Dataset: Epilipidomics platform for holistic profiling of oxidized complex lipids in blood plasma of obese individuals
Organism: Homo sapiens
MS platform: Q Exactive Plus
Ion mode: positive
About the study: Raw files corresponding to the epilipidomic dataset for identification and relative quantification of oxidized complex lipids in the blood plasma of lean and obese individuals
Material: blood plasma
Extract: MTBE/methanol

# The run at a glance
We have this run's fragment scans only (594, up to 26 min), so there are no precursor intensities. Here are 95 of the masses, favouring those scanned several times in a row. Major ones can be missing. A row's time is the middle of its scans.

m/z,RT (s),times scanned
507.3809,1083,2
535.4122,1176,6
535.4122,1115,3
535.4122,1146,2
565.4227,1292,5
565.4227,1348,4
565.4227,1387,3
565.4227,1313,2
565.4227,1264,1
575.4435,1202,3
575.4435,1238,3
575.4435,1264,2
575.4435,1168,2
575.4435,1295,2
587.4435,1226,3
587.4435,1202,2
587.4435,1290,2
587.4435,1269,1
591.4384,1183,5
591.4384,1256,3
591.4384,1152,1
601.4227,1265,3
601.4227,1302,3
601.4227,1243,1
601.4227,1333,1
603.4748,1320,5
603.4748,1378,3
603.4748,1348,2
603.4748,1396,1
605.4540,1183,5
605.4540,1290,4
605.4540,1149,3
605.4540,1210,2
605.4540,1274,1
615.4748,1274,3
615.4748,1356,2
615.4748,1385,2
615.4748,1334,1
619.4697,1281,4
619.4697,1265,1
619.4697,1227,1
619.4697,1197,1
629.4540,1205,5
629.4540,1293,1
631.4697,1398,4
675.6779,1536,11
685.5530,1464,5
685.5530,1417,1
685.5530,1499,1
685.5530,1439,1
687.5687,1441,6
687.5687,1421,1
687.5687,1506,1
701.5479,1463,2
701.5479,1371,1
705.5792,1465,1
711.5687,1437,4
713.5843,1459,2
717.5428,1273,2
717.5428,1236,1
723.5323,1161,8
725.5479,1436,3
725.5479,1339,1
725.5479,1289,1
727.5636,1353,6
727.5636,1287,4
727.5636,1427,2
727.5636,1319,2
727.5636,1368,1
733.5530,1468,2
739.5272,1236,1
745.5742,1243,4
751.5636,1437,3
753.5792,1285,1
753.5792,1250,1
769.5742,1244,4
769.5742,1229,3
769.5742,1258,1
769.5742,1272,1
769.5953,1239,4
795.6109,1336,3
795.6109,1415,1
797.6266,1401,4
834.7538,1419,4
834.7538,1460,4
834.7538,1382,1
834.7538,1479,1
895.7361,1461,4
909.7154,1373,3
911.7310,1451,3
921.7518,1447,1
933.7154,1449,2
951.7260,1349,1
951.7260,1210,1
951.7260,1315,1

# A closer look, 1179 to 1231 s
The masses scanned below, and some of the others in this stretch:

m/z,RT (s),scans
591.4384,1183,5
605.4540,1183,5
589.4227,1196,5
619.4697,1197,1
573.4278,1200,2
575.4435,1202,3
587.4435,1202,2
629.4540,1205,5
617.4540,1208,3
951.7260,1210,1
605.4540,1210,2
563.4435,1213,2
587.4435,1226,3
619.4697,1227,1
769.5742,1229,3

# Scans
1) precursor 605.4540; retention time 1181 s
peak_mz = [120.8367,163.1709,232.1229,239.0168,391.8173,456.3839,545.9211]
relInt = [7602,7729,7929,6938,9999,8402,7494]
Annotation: Ion formula probably C33H66O7P+. This scan alone may not settle the call. Some main peaks are unassigned, so the spectrum may be mixed.

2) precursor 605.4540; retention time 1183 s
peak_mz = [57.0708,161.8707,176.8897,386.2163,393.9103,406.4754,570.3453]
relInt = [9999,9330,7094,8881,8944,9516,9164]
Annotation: Ion formula probably C33H66O7P+. This scan alone may not settle the call. Some main peaks are unassigned, so the spectrum may be mixed.

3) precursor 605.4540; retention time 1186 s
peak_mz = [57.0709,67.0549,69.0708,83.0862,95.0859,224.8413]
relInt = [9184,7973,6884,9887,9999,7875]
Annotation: A weak lead: PA O-30:1, C33H65O7P, [M+H]+. This scan alone may not settle the call.
Peaks: 95.0859: C7H11+ | 83.0862: C6H11+ | 69.0708: C5H9+ | 67.0549: C5H7+ | 57.0709: C4H9+

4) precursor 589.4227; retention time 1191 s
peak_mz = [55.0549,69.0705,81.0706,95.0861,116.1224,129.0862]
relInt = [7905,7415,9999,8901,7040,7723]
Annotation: Tentatively CCCCCCCCCCCCCC(=O)OCC(COP(=O)(O)OC)OC(=O)CCCCCCCCCCCCC or a related isomer (C32H63O8P, [M+H-H2O]+).
Peaks: 95.0861: C7H11+ | 81.0706: C6H9+ | 69.0705: C5H9+ | 55.0549: C4H7+

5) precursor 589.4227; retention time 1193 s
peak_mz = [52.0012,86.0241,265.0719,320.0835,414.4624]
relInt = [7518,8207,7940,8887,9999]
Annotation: Ion formula probably C32H62O7P+. This scan alone may not settle the call.

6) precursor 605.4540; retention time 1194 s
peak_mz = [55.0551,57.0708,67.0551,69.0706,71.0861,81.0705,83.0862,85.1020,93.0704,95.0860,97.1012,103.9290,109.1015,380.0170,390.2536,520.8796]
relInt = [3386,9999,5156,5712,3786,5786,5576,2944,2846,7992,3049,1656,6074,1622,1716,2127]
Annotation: A weak lead: PA O-30:1, C33H65O7P, [M+H]+. This scan alone may not settle the call.
Peaks: 109.1015: C8H13+ | 97.1012: C7H13+ | 95.0860: C7H11+ | 93.0704: C7H9+ | 85.1020: C6H13+ | 83.0862: C6H11+ | 81.0705: C6H9+ | 71.0861: C5H11+ | 69.0706: C5H9+ | 67.0551: C5H7+ | 57.0708: C4H9+ | 55.0551: C4H7+

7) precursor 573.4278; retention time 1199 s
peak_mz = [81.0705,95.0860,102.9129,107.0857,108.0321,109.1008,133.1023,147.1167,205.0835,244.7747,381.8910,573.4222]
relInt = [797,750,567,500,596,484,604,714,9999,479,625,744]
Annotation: Ion formula probably C37H58NaO3+. Class: Steroids and steroid derivatives.
Peaks: 205.0835: C10H14NaO3+ | 147.1167: C11H15+ | 133.1023: C10H13+ | 109.1008: C8H13+ | 107.0857: C8H11+ | 95.0860: C7H11+ | 81.0705: C6H9+

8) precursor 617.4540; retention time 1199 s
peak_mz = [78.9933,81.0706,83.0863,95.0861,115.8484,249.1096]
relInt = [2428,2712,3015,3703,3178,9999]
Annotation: Ion formula probably C34H66O7P+. This scan alone may not settle the call.

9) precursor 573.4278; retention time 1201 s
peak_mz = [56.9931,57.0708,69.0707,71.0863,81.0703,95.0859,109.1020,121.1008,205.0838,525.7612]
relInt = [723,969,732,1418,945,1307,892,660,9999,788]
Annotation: Ion formula probably C37H58NaO3+. Class: Steroids and steroid derivatives.
Peaks: 205.0838: C10H14NaO3+ | 121.1008: C9H13+ | 109.1020: C8H13+ | 95.0859: C7H11+ | 81.0703: C6H9+ | 71.0863: C5H11+ | 69.0707: C5H9+ | 57.0708: C4H9+

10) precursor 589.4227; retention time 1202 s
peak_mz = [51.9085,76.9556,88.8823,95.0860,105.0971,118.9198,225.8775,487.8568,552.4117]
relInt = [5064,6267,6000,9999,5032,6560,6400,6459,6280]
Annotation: Ion formula probably C32H62O7P+. This scan alone may not settle the call.

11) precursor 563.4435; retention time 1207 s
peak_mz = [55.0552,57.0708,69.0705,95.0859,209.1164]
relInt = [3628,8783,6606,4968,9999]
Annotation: C36H60NaO3+; most likely C36H60O3 as [M+Na]+. No structure assigned. Class: Steroids and steroid derivatives. This scan alone may not settle the call.
Peaks: 209.1164: C10H18NaO3+ | 95.0859: C7H11+ | 69.0705: C5H9+ | 57.0708: C4H9+ | 55.0552: C4H7+
Structure candidates for C36H60O3 [M+Na]+, most likely first: 0.12 CC(=O)CCCCCCC(=O)OC1CCC2(C)C(=CCC3C2CCC2(C)C(C(C)CCCC(C)C)CCC32)C1 | 0.11 CC(C)CCCC(C)C1CCC2C3CC=C4CC(OC(=O)CCCCCCCC=O)CCC4(C)C3CCC12C | 0.77 none of these

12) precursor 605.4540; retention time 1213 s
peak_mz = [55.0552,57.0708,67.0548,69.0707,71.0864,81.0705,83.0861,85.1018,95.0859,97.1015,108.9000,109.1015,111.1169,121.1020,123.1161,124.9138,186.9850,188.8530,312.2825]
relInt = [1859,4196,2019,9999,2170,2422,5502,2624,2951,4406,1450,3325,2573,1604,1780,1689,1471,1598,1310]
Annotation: Low-mass fragments fit 121.1020 C9H13+, 111.1169 C8H15+, 109.1015 C8H13+, 97.1015 C7H13+, 95.0859 C7H11+, 85.1018 C6H13+, 83.0861 C6H11+, 81.0705 C6H9+, 67.0548 C5H7+.

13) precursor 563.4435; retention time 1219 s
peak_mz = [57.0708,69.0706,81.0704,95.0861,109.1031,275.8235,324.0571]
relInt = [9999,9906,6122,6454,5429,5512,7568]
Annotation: C36H60NaO3+; most likely C36H60O3 as [M+Na]+. No structure assigned. This scan alone may not settle the call.
Peaks: 95.0861: C7H11+ | 81.0704: C6H9+ | 69.0706: C5H9+ | 57.0708: C4H9+
Structure candidates for C36H60O3 [M+Na]+, most likely first: 0.12 CC(=O)CCCCCCC(=O)OC1CCC2(C)C(=CCC3C2CCC2(C)C(C(C)CCCC(C)C)CCC32)C1 | 0.11 CC(C)CCCC(C)C1CCC2C3CC=C4CC(OC(=O)CCCCCCCC=O)CCC4(C)C3CCC12C | 0.77 none of these

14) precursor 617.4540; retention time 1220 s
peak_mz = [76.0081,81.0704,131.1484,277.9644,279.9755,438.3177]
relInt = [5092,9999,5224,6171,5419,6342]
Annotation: Ion formula probably C34H66O7P+. This scan alone may not settle the call.

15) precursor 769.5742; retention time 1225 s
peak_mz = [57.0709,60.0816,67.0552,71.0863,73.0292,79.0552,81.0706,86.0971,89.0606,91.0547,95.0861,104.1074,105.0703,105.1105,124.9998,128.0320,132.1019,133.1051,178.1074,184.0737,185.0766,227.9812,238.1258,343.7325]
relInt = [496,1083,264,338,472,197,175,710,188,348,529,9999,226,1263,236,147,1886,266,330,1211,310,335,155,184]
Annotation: Low-mass fragments fit 104.1074 C5H14NO+, 95.0861 C7H11+, 86.0971 C5H12N+. Possible markers: 104.1074 (choline).

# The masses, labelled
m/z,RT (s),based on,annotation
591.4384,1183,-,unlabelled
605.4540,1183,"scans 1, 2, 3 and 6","tentatively PA O-30:1, C33H65O7P [M+H]+"
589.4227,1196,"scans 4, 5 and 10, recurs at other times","tentatively CCCCCCCCCCCCCC(=O)OCC(COP(=O)(O)OC)OC(=O)CCCCCCCCCCCCC or an isomer, C32H63O8P [M+H-H2O]+ (perhaps background, or a peak's tail)"
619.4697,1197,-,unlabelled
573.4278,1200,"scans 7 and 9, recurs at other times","tentatively C37H58NaO3+ (perhaps background, or a peak's tail)"
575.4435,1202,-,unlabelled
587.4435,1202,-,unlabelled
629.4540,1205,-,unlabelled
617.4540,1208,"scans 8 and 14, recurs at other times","tentatively C34H66O7P+ (perhaps background, or a peak's tail)"
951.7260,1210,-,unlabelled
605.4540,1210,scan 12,unlabelled
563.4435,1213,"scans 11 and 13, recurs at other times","probably C36H60O3 [M+Na]+ (perhaps background, or a peak's tail)"
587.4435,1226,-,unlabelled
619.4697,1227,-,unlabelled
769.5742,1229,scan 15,unlabelled